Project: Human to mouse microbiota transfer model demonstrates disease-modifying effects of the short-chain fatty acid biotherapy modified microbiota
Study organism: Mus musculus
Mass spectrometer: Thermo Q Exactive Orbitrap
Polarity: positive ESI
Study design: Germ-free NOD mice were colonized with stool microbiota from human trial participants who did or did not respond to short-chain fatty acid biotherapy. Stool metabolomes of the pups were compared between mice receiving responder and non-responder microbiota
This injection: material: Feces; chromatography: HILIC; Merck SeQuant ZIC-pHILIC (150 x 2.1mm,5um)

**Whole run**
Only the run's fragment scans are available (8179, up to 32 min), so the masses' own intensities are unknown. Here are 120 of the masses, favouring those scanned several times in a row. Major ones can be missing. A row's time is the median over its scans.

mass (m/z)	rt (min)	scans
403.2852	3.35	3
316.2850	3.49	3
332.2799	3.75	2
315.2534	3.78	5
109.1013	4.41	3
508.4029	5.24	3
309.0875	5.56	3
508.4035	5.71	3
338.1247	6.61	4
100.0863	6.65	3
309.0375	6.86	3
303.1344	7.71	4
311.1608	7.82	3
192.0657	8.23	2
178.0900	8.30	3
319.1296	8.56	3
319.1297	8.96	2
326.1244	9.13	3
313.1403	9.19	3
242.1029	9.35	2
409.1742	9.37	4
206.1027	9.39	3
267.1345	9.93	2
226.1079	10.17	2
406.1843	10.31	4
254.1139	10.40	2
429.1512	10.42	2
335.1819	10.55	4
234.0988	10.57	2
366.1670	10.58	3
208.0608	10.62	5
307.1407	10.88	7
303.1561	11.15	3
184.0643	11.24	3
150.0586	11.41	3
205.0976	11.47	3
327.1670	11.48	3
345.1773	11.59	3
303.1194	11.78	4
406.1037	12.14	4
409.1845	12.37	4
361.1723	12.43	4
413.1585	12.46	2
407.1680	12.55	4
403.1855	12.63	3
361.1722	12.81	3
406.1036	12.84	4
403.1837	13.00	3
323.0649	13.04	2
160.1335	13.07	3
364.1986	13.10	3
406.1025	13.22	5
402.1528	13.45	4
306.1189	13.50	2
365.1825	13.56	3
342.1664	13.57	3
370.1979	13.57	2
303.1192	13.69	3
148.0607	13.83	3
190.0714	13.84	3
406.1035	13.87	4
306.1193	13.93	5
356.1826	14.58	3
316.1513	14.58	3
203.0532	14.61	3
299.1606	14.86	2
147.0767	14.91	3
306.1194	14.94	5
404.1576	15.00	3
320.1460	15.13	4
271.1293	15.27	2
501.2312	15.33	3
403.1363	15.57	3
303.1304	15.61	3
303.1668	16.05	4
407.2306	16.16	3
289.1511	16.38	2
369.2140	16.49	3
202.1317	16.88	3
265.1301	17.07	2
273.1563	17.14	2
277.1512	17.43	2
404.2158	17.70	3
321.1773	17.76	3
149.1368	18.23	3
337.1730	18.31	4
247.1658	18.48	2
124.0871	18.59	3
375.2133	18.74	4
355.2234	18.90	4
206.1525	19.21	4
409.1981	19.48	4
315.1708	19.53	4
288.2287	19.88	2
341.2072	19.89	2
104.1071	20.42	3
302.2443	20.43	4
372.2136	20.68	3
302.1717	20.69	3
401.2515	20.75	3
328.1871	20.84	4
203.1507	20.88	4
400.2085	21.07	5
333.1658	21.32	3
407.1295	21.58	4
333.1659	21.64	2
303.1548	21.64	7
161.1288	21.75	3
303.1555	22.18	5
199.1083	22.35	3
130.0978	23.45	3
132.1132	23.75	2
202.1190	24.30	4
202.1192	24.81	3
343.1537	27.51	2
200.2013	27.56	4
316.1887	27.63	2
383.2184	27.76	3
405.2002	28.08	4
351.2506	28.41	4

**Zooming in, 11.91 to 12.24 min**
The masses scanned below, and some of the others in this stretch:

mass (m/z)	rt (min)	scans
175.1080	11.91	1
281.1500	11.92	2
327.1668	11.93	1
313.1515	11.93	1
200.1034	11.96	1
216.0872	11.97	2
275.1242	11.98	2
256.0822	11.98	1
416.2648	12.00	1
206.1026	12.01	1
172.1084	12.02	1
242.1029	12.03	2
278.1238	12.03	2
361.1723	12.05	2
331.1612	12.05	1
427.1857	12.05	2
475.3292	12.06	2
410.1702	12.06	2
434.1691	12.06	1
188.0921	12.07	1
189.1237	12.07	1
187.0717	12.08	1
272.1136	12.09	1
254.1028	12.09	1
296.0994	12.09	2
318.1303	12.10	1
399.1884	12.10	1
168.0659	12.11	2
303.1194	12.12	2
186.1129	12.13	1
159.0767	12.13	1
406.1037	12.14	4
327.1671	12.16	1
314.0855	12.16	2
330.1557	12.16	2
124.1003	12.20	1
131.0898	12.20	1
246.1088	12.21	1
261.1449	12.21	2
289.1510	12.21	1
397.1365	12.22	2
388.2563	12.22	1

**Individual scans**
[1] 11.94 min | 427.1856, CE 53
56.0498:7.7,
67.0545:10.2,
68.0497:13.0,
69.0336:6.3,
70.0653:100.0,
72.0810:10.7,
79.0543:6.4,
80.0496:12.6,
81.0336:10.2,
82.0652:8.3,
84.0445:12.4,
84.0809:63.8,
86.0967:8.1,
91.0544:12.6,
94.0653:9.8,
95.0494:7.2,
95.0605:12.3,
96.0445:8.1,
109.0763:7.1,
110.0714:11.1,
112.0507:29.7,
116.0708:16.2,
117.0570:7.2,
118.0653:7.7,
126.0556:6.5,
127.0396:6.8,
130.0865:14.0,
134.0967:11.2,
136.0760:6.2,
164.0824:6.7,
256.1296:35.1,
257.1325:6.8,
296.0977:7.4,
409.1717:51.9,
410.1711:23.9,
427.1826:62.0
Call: Low-mass fragments fit 136.0760 C8H10NO+, 134.0967 C9H12N+, 130.0865 C6H12NO2+, 127.0396 C6H7O3+, 126.0556 C6H8NO2+, 118.0653 C8H8N+, 116.0708 C5H10NO2+, 112.0507 C4H6N3O+, 110.0714 C5H8N3+, 109.0763 C6H9N2+, 96.0445 C5H6NO+, 95.0605 C5H7N2+, 95.0494 C6H7O+, 94.0653 C6H8N+, 91.0544 C7H7+, 86.0967 C5H12N+, 84.0809 C5H10N+, 84.0445 C4H6NO+, 82.0652 C5H8N+, 81.0336 C5H5O+, 80.0496 C5H6N+, 79.0543 C6H7+, 72.0810 C4H10N+, 70.0653 C4H8N+, 69.0336 C4H5O+, 68.0497 C4H6N+, 67.0545 C5H7+, 56.0498 C3H6N+. Commonly read as 84.0809 (lysine or pipecolate immonium), 70.0653 (proline immonium), though other structures fit.

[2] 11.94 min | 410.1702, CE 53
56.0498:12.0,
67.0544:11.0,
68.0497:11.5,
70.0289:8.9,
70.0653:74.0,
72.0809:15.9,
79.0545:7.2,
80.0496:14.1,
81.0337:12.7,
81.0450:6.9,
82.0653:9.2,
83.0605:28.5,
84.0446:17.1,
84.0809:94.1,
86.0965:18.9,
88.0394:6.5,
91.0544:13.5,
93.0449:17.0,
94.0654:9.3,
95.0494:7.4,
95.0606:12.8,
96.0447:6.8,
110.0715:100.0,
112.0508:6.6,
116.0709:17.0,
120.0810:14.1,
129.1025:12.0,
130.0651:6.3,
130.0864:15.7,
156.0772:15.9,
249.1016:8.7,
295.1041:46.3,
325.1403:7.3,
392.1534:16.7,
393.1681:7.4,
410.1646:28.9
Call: Low-mass fragments fit 156.0772 C6H10N3O2+, 130.0864 C6H12NO2+, 130.0651 C9H8N+, 129.1025 C6H13N2O+, 120.0810 C8H10N+, 116.0709 C5H10NO2+, 112.0508 C4H6N3O+, 110.0715 C5H8N3+, 96.0447 C5H6NO+, 95.0606 C5H7N2+, 95.0494 C6H7O+, 94.0654 C6H8N+, 93.0449 C5H5N2+, 91.0544 C7H7+, 88.0394 C3H6NO2+, 86.0965 C5H12N+, 84.0809 C5H10N+, 84.0446 C4H6NO+, 83.0605 C4H7N2+, 82.0653 C5H8N+, 81.0450 C4H5N2+, 81.0337 C5H5O+, 80.0496 C5H6N+, 79.0545 C6H7+, 72.0809 C4H10N+, 70.0653 C4H8N+, 70.0289 C3H4NO+, 68.0497 C4H6N+, 67.0544 C5H7+, 56.0498 C3H6N+. Commonly read as 110.0715 (histidine immonium), 86.0965 (leucine or isoleucine immonium), 84.0809 (lysine or pipecolate immonium), though other structures fit.

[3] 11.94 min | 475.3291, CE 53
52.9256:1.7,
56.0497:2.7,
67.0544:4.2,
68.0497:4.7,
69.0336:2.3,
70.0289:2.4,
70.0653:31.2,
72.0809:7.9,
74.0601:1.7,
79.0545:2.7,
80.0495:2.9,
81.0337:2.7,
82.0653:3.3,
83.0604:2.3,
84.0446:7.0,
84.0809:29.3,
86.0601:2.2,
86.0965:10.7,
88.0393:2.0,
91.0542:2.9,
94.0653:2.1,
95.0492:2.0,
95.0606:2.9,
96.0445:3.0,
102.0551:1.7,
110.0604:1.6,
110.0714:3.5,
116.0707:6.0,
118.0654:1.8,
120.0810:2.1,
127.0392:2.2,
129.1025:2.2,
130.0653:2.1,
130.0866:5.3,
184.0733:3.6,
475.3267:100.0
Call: Low-mass fragments fit 130.0866 C6H12NO2+, 130.0653 C9H8N+, 129.1025 C6H13N2O+, 127.0392 C6H7O3+, 120.0810 C8H10N+, 118.0654 C8H8N+, 116.0707 C5H10NO2+, 110.0714 C5H8N3+, 110.0604 C6H8NO+, 102.0551 C4H8NO2+, 96.0445 C5H6NO+, 95.0606 C5H7N2+, 95.0492 C6H7O+, 94.0653 C6H8N+, 91.0542 C7H7+, 88.0393 C3H6NO2+, 86.0965 C5H12N+, 86.0601 C4H8NO+, 84.0809 C5H10N+, 84.0446 C4H6NO+, 83.0604 C4H7N2+, 82.0653 C5H8N+, 81.0337 C5H5O+, 80.0495 C5H6N+, 79.0545 C6H7+, 74.0601 C3H8NO+, 72.0809 C4H10N+, 70.0653 C4H8N+, 70.0289 C3H4NO+, 69.0336 C4H5O+, 68.0497 C4H6N+, 67.0544 C5H7+, 56.0497 C3H6N+. Commonly read as 84.0809 (lysine or pipecolate immonium), 84.0446 (glutamate or glutamine fragment), 70.0653 (proline immonium), though other structures fit.

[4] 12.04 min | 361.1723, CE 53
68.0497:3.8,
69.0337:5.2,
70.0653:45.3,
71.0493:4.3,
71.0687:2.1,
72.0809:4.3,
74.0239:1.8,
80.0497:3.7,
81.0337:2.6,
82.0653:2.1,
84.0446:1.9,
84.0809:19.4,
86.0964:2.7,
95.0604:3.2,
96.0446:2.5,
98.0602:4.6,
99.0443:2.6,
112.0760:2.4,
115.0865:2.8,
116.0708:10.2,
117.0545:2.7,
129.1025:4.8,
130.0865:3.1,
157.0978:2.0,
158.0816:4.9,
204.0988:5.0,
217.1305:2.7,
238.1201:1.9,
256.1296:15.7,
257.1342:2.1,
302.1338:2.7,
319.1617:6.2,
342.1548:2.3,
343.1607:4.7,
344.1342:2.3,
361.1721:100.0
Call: Likely formula C14H24N4O7 ([M+H]+, ion C14H25N4O7+). (p = 0.83).
Candidates for C14H24N4O7 [M+H]+, with the chance of each:
  CC(=O)NC(CCCN=C1NC(=O)C(CC(O)C(O)CO)N1)C(=O)O (in silico), p=20%
  something else, p=80%
Peak formulas, by exact mass:
  m/z 68.0497 C4H6N+
  m/z 69.0337 C4H5O+
  m/z 70.0653 C4H8N+
  m/z 71.0493 C4H7O+
  m/z 72.0809 C4H10N+
  m/z 74.0239 C2H4NO2+
  m/z 80.0497 C5H6N+
  m/z 81.0337 C5H5O+
  m/z 82.0653 C5H8N+
  m/z 84.0446 C4H6NO+
  m/z 84.0809 C5H10N+
  m/z 86.0964 C5H12N+
  m/z 95.0604 C5H7N2+
  m/z 96.0446 C5H6NO+
  m/z 98.0602 C5H8NO+
  m/z 99.0443 C5H7O2+
  m/z 112.0760 C6H10NO+
  m/z 115.0865 C5H11N2O+
  m/z 116.0708 C5H10NO2+
  m/z 117.0545 C5H9O3+
  m/z 129.1025 C6H13N2O+
  m/z 130.0865 C6H12NO2+
  m/z 157.0978 C7H13N2O2+
  m/z 158.0816 C7H12NO3+
  m/z 204.0988 C7H14N3O4+
  m/z 217.1305 C8H17N4O3+
  m/z 256.1296 C11H18N3O4+
  m/z 319.1617 C12H23N4O6+
  m/z 343.1607 C14H23N4O6+
  m/z 361.1721 C14H25N4O7+ (precursor)

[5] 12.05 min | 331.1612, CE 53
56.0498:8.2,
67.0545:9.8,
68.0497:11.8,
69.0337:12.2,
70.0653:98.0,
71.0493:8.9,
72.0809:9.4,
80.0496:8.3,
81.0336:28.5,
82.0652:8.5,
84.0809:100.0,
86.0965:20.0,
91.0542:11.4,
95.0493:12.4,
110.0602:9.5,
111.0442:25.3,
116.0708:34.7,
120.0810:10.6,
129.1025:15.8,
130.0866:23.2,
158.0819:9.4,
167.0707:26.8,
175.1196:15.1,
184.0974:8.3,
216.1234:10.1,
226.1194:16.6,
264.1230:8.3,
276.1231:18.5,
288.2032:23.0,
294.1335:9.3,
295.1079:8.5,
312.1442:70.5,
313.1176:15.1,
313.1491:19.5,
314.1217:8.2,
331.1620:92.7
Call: Ion formula probably C13H23N4O6+. This spectrum alone may not be enough to confirm it. (p = 0.61) The spectrum may be mixed.
Peak formulas, by exact mass:
  m/z 56.0498 C3H6N+
  m/z 67.0545 C5H7+
  m/z 68.0497 C4H6N+
  m/z 69.0337 C4H5O+
  m/z 70.0653 C4H8N+
  m/z 71.0493 C4H7O+
  m/z 72.0809 C4H10N+
  m/z 80.0496 C5H6N+
  m/z 81.0336 C5H5O+
  m/z 82.0652 C5H8N+
  m/z 84.0809 C5H10N+
  m/z 86.0965 C5H12N+
  m/z 91.0542 C7H7+
  m/z 95.0493 C6H7O+
  m/z 110.0602 C6H8NO+
  m/z 111.0442 C6H7O2+
  m/z 116.0708 C5H10NO2+
  m/z 120.0810 C8H10N+
  m/z 129.1025 C6H13N2O+
  m/z 130.0866 C6H12NO2+
  m/z 158.0819 C7H12NO3+
  m/z 167.0707 C9H11O3+
  m/z 175.1196 C6H15N4O2+
  m/z 184.0974 C9H14NO3+
  m/z 216.1234 C10H18NO4+
  m/z 226.1194 C10H16N3O3+
  m/z 276.1231 C13H16N4O3+•
  m/z 312.1442 C13H20N4O5+•
  m/z 331.1620 C13H23N4O6+ (precursor)

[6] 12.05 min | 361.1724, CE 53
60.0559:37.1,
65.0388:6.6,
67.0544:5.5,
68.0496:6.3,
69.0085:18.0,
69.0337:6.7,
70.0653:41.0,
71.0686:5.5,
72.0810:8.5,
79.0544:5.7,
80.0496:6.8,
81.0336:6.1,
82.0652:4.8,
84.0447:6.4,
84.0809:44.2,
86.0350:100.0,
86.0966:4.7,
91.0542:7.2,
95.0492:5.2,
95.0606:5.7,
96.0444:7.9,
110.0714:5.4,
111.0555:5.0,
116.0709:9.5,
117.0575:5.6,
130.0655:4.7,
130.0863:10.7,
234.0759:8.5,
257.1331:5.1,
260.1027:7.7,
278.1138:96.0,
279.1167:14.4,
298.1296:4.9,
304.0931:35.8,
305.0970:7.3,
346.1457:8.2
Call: Likely formula C14H24N4O7 ([M+H]+, ion C14H25N4O7+). This scan alone may not settle the call. (p = 0.80).
Candidates for C14H24N4O7 [M+H]+, with the chance of each:
  CC(=O)NC(CCCN=C1NC(=O)C(CC(O)C(O)CO)N1)C(=O)O (in silico), p=14%
  something else, p=86%
Peak formulas, by exact mass:
  m/z 65.0388 C5H5+
  m/z 67.0544 C5H7+
  m/z 68.0496 C4H6N+
  m/z 69.0085 C2HN2O+
  m/z 69.0337 C4H5O+
  m/z 70.0653 C4H8N+
  m/z 72.0810 C4H10N+
  m/z 79.0544 C6H7+
  m/z 80.0496 C5H6N+
  m/z 81.0336 C5H5O+
  m/z 82.0652 C5H8N+
  m/z 84.0447 C4H6NO+
  m/z 84.0809 C5H10N+
  m/z 86.0966 C5H12N+
  m/z 91.0542 C7H7+
  m/z 95.0492 C6H7O+
  m/z 95.0606 C5H7N2+
  m/z 96.0444 C5H6NO+
  m/z 110.0714 C5H8N3+
  m/z 111.0555 C5H7N2O+
  m/z 116.0709 C5H10NO2+
  m/z 130.0655 C9H8N+
  m/z 130.0863 C6H12NO2+
  m/z 234.0759 C12H12NO4+
  m/z 260.1027 C13H14N3O3+
  m/z 278.1138 C13H16N3O4+

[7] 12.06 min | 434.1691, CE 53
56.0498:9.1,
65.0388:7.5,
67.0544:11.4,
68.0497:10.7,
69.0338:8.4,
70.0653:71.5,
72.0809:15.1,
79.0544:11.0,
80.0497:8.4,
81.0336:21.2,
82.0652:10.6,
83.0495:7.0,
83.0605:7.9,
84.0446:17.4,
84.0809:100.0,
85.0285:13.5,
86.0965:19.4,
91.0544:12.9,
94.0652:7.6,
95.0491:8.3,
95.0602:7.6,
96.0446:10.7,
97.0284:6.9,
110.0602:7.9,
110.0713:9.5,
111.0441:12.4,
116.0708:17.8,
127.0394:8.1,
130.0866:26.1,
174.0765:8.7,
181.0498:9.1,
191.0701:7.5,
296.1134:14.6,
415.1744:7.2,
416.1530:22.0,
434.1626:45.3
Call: Low-mass fragments fit 174.0765 C7H12NO4+, 130.0866 C6H12NO2+, 127.0394 C6H7O3+, 116.0708 C5H10NO2+, 111.0441 C6H7O2+, 110.0713 C5H8N3+, 110.0602 C6H8NO+, 97.0284 C5H5O2+, 96.0446 C5H6NO+, 95.0602 C5H7N2+, 95.0491 C6H7O+, 94.0652 C6H8N+, 91.0544 C7H7+, 86.0965 C5H12N+, 85.0285 C4H5O2+, 84.0809 C5H10N+, 84.0446 C4H6NO+, 83.0605 C4H7N2+, 83.0495 C5H7O+, 82.0652 C5H8N+, 81.0336 C5H5O+, 80.0497 C5H6N+, 79.0544 C6H7+, 72.0809 C4H10N+, 70.0653 C4H8N+, 69.0338 C4H5O+, 68.0497 C4H6N+, 67.0544 C5H7+, 65.0388 C5H5+, 56.0498 C3H6N+. Commonly read as 86.0965 (leucine or isoleucine immonium), 84.0809 (lysine or pipecolate immonium), 84.0446 (glutamate or glutamine fragment), though other structures fit.

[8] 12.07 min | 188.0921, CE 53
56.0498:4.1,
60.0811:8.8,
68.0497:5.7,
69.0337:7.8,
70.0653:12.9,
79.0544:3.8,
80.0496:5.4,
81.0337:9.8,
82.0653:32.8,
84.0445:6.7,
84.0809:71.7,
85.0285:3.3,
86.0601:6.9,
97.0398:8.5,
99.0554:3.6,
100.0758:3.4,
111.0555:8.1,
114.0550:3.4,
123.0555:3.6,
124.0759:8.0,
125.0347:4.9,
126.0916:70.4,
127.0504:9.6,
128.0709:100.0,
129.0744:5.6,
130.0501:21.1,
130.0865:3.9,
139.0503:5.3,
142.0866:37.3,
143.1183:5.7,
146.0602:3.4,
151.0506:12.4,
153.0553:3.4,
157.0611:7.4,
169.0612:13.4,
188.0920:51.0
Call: The ion is C8H14NO4+. (p = 0.99).
Peak formulas, by exact mass:
  m/z 56.0498 C3H6N+
  m/z 60.0811 C3H10N+
  m/z 68.0497 C4H6N+
  m/z 69.0337 C4H5O+
  m/z 70.0653 C4H8N+
  m/z 80.0496 C5H6N+
  m/z 81.0337 C5H5O+
  m/z 82.0653 C5H8N+
  m/z 84.0445 C4H6NO+
  m/z 84.0809 C5H10N+
  m/z 86.0601 C4H8NO+
  m/z 124.0759 C7H10NO+
  m/z 126.0916 C7H12NO+
  m/z 128.0709 C6H10NO2+
  m/z 130.0501 C5H8NO3+
  m/z 142.0866 C7H12NO2+
  m/z 188.0920 C8H14NO4+ (precursor)

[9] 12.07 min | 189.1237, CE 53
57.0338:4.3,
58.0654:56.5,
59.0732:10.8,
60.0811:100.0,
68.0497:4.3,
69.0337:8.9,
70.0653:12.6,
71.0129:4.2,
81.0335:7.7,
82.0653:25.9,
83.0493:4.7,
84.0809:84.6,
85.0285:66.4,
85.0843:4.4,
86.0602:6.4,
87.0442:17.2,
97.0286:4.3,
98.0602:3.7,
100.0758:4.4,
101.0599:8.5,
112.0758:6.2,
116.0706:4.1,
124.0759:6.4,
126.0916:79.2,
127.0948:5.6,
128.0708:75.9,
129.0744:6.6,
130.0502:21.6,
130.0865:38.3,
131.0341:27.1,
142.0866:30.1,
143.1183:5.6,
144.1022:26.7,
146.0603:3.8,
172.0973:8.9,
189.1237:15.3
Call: The ion is C8H17N2O3+. (p = 0.93).
Peak formulas, by exact mass:
  m/z 57.0338 C3H5O+
  m/z 58.0654 C3H8N+
  m/z 60.0811 C3H10N+
  m/z 68.0497 C4H6N+
  m/z 69.0337 C4H5O+
  m/z 70.0653 C4H8N+
  m/z 71.0129 C3H3O2+
  m/z 81.0335 C5H5O+
  m/z 82.0653 C5H8N+
  m/z 83.0493 C5H7O+
  m/z 84.0809 C5H10N+
  m/z 85.0285 C4H5O2+
  m/z 86.0602 C4H8NO+
  m/z 87.0442 C4H7O2+
  m/z 97.0286 C5H5O2+
  m/z 100.0758 C5H10NO+
  m/z 101.0599 C5H9O2+
  m/z 112.0758 C6H10NO+
  m/z 116.0706 C5H10NO2+
  m/z 124.0759 C7H10NO+
  m/z 126.0916 C7H12NO+
  m/z 128.0708 C6H10NO2+
  m/z 130.0502 C5H8NO3+
  m/z 130.0865 C6H12NO2+
  m/z 142.0866 C7H12NO2+
  m/z 143.1183 C7H15N2O+
  m/z 144.1022 C7H14NO2+
  m/z 172.0973 C8H14NO3+
  m/z 189.1237 C8H17N2O3+ (precursor)

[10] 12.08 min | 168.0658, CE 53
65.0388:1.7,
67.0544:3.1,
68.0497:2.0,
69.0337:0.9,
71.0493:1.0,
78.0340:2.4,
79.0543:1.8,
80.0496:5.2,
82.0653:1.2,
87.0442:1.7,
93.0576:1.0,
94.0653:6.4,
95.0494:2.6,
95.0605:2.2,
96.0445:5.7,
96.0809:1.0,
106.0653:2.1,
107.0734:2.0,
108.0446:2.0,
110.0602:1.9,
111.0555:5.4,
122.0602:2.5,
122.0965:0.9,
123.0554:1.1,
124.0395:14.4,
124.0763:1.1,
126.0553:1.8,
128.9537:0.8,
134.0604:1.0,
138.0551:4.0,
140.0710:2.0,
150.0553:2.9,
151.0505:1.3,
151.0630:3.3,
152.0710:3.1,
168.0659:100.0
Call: The ion is C8H10NO3+. (p = 0.99).
Peak formulas, by exact mass:
  m/z 65.0388 C5H5+
  m/z 67.0544 C5H7+
  m/z 68.0497 C4H6N+
  m/z 69.0337 C4H5O+
  m/z 71.0493 C4H7O+
  m/z 78.0340 C5H4N+
  m/z 79.0543 C6H7+
  m/z 80.0496 C5H6N+
  m/z 82.0653 C5H8N+
  m/z 87.0442 C4H7O2+
  m/z 94.0653 C6H8N+
  m/z 95.0494 C6H7O+
  m/z 96.0445 C5H6NO+
  m/z 96.0809 C6H10N+
  m/z 106.0653 C7H8N+
  m/z 107.0734 C7H9N+•
  m/z 108.0446 C6H6NO+
  m/z 110.0602 C6H8NO+
  m/z 122.0602 C7H8NO+
  m/z 124.0395 C6H6NO2+
  m/z 124.0763 C7H10NO+
  m/z 126.0553 C6H8NO2+
  m/z 138.0551 C7H8NO2+
  m/z 140.0710 C7H10NO2+
  m/z 150.0553 C8H8NO2+
  m/z 151.0630 C8H9NO2+•
  m/z 168.0659 C8H10NO3+ (precursor)

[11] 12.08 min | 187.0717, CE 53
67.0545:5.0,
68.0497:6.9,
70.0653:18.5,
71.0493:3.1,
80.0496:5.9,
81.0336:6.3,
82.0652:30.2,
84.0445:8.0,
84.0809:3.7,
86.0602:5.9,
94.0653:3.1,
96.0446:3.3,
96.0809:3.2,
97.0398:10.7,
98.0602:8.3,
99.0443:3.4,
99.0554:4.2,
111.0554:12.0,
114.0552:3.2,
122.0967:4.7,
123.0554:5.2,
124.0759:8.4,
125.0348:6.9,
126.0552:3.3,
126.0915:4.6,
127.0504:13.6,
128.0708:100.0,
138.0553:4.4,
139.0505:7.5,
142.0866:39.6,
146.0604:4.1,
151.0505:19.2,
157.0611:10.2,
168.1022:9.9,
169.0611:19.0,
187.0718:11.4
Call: The ion is C7H11N2O4+. (p = 0.95).
Peak formulas, by exact mass:
  m/z 67.0545 C5H7+
  m/z 68.0497 C4H6N+
  m/z 70.0653 C4H8N+
  m/z 80.0496 C5H6N+
  m/z 81.0336 C5H5O+
  m/z 82.0652 C5H8N+
  m/z 84.0445 C4H6NO+
  m/z 86.0602 C4H8NO+
  m/z 97.0398 C4H5N2O+
  m/z 98.0602 C5H8NO+
  m/z 99.0554 C4H7N2O+
  m/z 111.0554 C5H7N2O+
  m/z 123.0554 C6H7N2O+
  m/z 125.0348 C5H5N2O2+
  m/z 127.0504 C5H7N2O2+
  m/z 128.0708 C6H10NO2+
  m/z 139.0505 C6H7N2O2+
  m/z 151.0505 C7H7N2O2+
  m/z 157.0611 C6H9N2O3+
  m/z 169.0611 C7H9N2O3+
  m/z 187.0718 C7H11N2O4+ (precursor)

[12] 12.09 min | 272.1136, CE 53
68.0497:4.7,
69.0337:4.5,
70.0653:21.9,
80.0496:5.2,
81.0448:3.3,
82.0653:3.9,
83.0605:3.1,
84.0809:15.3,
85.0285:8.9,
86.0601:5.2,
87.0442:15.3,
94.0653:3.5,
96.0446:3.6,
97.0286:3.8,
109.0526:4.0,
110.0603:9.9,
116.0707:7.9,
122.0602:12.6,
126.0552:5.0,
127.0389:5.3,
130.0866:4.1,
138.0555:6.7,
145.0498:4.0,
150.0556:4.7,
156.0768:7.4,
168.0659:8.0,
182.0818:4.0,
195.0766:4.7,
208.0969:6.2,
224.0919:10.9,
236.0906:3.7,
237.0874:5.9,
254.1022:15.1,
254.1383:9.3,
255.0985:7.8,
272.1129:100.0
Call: Best formula C12H17NO6 as [M+H]+; not identified further.
Peak formulas, by exact mass:
  m/z 68.0497 C4H6N+
  m/z 69.0337 C4H5O+
  m/z 70.0653 C4H8N+
  m/z 80.0496 C5H6N+
  m/z 82.0653 C5H8N+
  m/z 84.0809 C5H10N+
  m/z 85.0285 C4H5O2+
  m/z 86.0601 C4H8NO+
  m/z 87.0442 C4H7O2+
  m/z 94.0653 C6H8N+
  m/z 96.0446 C5H6NO+
  m/z 97.0286 C5H5O2+
  m/z 109.0526 C6H7NO+•
  m/z 110.0603 C6H8NO+
  m/z 116.0707 C5H10NO2+
  m/z 122.0602 C7H8NO+
  m/z 126.0552 C6H8NO2+
  m/z 127.0389 C6H7O3+
  m/z 130.0866 C6H12NO2+
  m/z 138.0555 C7H8NO2+
  m/z 145.0498 C6H9O4+
  m/z 150.0556 C8H8NO2+
  m/z 168.0659 C8H10NO3+
  m/z 182.0818 C9H12NO3+
  m/z 208.0969 C11H14NO3+
  m/z 224.0919 C11H14NO4+
  m/z 254.1022 C12H16NO5+
  m/z 272.1129 C12H18NO6+ (precursor)

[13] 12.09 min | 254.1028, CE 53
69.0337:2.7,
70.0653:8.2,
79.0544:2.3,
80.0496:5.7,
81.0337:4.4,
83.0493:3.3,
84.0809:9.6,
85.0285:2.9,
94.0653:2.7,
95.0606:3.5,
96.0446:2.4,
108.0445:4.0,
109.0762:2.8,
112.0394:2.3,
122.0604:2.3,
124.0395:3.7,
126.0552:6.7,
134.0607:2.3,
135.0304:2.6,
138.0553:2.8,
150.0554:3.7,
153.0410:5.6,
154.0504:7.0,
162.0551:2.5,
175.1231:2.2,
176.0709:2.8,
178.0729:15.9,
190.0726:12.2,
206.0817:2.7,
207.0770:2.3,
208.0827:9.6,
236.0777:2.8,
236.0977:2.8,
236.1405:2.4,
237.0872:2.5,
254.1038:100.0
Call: Ion formula probably C12H16NO5+. This spectrum alone may not be enough to confirm it. (p = 0.59).
Peak formulas, by exact mass:
  m/z 69.0337 C4H5O+
  m/z 70.0653 C4H8N+
  m/z 79.0544 C6H7+
  m/z 80.0496 C5H6N+
  m/z 81.0337 C5H5O+
  m/z 83.0493 C5H7O+
  m/z 84.0809 C5H10N+
  m/z 85.0285 C4H5O2+
  m/z 94.0653 C6H8N+
  m/z 96.0446 C5H6NO+
  m/z 108.0445 C6H6NO+
  m/z 112.0394 C5H6NO2+
  m/z 122.0604 C7H8NO+
  m/z 124.0395 C6H6NO2+
  m/z 126.0552 C6H8NO2+
  m/z 134.0607 C8H8NO+
  m/z 138.0553 C7H8NO2+
  m/z 150.0554 C8H8NO2+
  m/z 154.0504 C7H8NO3+
  m/z 162.0551 C9H8NO2+
  m/z 176.0709 C10H10NO2+
  m/z 206.0817 C11H12NO3+
  m/z 254.1038 C12H16NO5+ (precursor)

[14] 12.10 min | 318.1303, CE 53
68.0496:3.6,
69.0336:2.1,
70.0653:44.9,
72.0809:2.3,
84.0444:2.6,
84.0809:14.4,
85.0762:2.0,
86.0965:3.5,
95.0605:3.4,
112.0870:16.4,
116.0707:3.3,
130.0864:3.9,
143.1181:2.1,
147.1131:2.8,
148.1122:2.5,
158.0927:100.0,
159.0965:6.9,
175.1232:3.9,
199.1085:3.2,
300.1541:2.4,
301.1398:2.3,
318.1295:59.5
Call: Ion C12H20N3O7+; neutral C12H19N3O7, RDBE 5; structure open.
Peak formulas, by exact mass:
  m/z 70.0653 C4H8N+
  m/z 84.0809 C5H10N+
  m/z 112.0870 C5H10N3+
  m/z 158.0927 C6H12N3O2+
  m/z 318.1295 C12H20N3O7+ (precursor)

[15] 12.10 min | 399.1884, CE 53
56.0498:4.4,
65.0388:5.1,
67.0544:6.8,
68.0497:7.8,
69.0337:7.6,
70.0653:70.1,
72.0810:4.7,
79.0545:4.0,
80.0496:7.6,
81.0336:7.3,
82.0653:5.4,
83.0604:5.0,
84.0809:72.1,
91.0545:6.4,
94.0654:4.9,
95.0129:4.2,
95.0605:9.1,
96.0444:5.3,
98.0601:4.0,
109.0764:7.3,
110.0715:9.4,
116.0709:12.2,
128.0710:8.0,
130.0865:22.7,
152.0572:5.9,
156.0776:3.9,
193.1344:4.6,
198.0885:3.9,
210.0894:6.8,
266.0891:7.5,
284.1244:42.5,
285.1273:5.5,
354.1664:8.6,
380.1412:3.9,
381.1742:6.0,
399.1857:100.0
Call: Formula candidates: C17H27N4O7+ 0.85. Top candidate: [M+H]+ of C17H26N4O7. Assuming C17H27N4O7+: assigned ions: 354.1664 C16H24N3O6+, 284.1244 C12H18N3O5+, 198.0885 C8H12N3O3+, 193.1344 C11H17N2O+, 156.0776 C6H10N3O2+, 130.0865 C6H12NO2+, 128.0710 C6H10NO2+, 116.0709 C5H10NO2+, 110.0715 C5H8N3+, 109.0764 C6H9N2+, 98.0601 C5H8NO+, 96.0444 C5H6NO+, 95.0605 C5H7N2+, 95.0129 C5H3O2+, 94.0654 C6H8N+, 91.0545 C7H7+, 84.0809 C5H10N+, 83.0604 C4H7N2+, 82.0653 C5H8N+, 81.0336 C5H5O+, 80.0496 C5H6N+, 79.0545 C6H7+, 72.0810 C4H10N+, 70.0653 C4H8N+, 69.0337 C4H5O+, 68.0497 C4H6N+, 67.0544 C5H7+, 65.0388 C5H5+, 56.0498 C3H6N+. The spectrum may be mixed.

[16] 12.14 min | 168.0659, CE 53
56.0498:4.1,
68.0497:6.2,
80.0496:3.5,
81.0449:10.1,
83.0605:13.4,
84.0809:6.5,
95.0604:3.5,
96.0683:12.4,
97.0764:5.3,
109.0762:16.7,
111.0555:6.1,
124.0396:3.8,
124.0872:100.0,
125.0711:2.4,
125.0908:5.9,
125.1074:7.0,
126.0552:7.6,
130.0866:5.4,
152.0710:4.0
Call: Ion formula probably C8H10NO3+. Some main peaks are unassigned, so the spectrum may be mixed.

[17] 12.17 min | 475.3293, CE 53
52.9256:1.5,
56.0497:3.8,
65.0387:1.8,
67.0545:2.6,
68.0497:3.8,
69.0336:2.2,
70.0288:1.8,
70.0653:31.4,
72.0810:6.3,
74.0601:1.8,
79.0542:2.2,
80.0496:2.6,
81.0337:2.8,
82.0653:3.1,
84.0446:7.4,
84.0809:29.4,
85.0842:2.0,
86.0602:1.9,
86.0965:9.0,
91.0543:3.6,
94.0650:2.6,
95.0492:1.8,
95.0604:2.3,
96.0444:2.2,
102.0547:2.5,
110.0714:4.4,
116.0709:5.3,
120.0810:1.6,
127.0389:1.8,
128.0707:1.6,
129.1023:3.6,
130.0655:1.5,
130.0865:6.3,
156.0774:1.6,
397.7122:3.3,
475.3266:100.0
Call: Low-mass fragments fit 156.0774 C6H10N3O2+, 130.0865 C6H12NO2+, 129.1023 C6H13N2O+, 128.0707 C6H10NO2+, 127.0389 C6H7O3+, 120.0810 C8H10N+, 116.0709 C5H10NO2+, 110.0714 C5H8N3+, 102.0547 C4H8NO2+, 96.0444 C5H6NO+, 95.0604 C5H7N2+, 95.0492 C6H7O+, 94.0650 C6H8N+, 91.0543 C7H7+, 86.0965 C5H12N+, 86.0602 C4H8NO+, 84.0809 C5H10N+, 84.0446 C4H6NO+, 82.0653 C5H8N+, 81.0337 C5H5O+, 80.0496 C5H6N+, 79.0542 C6H7+, 74.0601 C3H8NO+, 72.0810 C4H10N+, 70.0653 C4H8N+, 70.0288 C3H4NO+, 69.0336 C4H5O+, 68.0497 C4H6N+, 67.0545 C5H7+, 65.0387 C5H5+, 56.0497 C3H6N+. Commonly read as 86.0965 (leucine or isoleucine immonium), 84.0809 (lysine or pipecolate immonium), 84.0446 (glutamate or glutamine fragment), though other structures fit.

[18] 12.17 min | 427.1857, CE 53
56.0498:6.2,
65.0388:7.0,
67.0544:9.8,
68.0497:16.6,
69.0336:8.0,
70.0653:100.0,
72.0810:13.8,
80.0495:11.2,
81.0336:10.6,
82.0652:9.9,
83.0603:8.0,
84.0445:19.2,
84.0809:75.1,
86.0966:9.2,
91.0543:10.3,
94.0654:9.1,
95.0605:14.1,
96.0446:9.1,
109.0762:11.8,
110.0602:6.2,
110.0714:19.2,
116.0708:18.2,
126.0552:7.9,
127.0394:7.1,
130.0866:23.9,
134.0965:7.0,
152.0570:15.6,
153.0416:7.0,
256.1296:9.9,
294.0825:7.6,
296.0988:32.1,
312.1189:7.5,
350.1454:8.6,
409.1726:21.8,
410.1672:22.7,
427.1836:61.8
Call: Low-mass fragments fit 134.0965 C9H12N+, 130.0866 C6H12NO2+, 127.0394 C6H7O3+, 126.0552 C6H8NO2+, 116.0708 C5H10NO2+, 110.0714 C5H8N3+, 110.0602 C6H8NO+, 109.0762 C6H9N2+, 96.0446 C5H6NO+, 95.0605 C5H7N2+, 94.0654 C6H8N+, 91.0543 C7H7+, 86.0966 C5H12N+, 84.0809 C5H10N+, 84.0445 C4H6NO+, 83.0603 C4H7N2+, 82.0652 C5H8N+, 81.0336 C5H5O+, 80.0495 C5H6N+, 72.0810 C4H10N+, 70.0653 C4H8N+, 69.0336 C4H5O+, 68.0497 C4H6N+, 67.0544 C5H7+, 65.0388 C5H5+, 56.0498 C3H6N+. Commonly read as 110.0714 (histidine immonium), 84.0809 (lysine or pipecolate immonium), 84.0445 (glutamate or glutamine fragment), though other structures fit.

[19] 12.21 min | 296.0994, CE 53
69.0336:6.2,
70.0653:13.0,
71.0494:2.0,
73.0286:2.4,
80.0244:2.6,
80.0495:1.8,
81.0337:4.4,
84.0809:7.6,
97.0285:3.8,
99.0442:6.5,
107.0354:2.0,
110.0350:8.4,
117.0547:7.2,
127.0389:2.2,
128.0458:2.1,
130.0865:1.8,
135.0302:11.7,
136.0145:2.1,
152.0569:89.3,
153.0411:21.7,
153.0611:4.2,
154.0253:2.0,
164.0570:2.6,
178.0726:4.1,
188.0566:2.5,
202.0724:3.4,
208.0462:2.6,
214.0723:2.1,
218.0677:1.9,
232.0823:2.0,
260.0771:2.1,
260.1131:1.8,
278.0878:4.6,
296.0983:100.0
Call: The ion is C11H14N5O5+. (p = 1.00).
Peak formulas, by exact mass:
  m/z 69.0336 C4H5O+
  m/z 70.0653 C4H8N+
  m/z 81.0337 C5H5O+
  m/z 84.0809 C5H10N+
  m/z 97.0285 C5H5O2+
  m/z 99.0442 C5H7O2+
  m/z 110.0350 C4H4N3O+
  m/z 117.0547 C5H9O3+
  m/z 135.0302 C5H3N4O+
  m/z 152.0569 C5H6N5O+
  m/z 153.0411 C5H5N4O2+
  m/z 178.0726 C7H8N5O+
  m/z 296.0983 C11H14N5O5+ (precursor)

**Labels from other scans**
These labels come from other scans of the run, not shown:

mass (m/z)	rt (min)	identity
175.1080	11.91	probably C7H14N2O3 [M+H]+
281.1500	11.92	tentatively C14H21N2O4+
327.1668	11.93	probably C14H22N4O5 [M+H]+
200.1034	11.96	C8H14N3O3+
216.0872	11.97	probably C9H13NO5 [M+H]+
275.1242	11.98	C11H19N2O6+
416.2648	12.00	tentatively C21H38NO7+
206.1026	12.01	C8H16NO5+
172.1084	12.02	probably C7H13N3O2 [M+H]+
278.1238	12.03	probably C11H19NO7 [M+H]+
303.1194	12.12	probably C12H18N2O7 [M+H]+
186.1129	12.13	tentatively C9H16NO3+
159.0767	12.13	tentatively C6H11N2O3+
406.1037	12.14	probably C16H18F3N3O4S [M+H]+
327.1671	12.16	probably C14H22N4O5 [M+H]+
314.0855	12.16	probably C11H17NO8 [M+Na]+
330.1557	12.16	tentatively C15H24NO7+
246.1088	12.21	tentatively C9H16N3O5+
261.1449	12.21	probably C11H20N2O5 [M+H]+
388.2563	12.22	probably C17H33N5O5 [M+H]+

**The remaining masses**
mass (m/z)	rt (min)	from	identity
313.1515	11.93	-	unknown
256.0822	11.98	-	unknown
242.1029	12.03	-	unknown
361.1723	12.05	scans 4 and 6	probably C14H24N4O7 [M+H]+
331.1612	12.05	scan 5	tentatively C13H23N4O6+ (the spectrum may be mixed)
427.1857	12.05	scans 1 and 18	unknown
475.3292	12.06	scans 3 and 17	unknown
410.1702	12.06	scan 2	unknown
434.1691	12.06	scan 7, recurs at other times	unknown (perhaps background, or a peak's tail)
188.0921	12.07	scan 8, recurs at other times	C8H14NO4+ (perhaps background, or a peak's tail)
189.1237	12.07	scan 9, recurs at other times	C8H17N2O3+ (perhaps background, or a peak's tail)
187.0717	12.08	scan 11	C7H11N2O4+
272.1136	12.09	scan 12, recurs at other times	probably C12H17NO6 [M+H]+ (perhaps background, or a peak's tail)
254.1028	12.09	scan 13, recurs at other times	tentatively C12H16NO5+ (perhaps background, or a peak's tail)
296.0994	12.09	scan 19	C11H14N5O5+
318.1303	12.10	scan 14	C12H20N3O7+
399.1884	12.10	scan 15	unknown
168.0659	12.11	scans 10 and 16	C8H10NO3+
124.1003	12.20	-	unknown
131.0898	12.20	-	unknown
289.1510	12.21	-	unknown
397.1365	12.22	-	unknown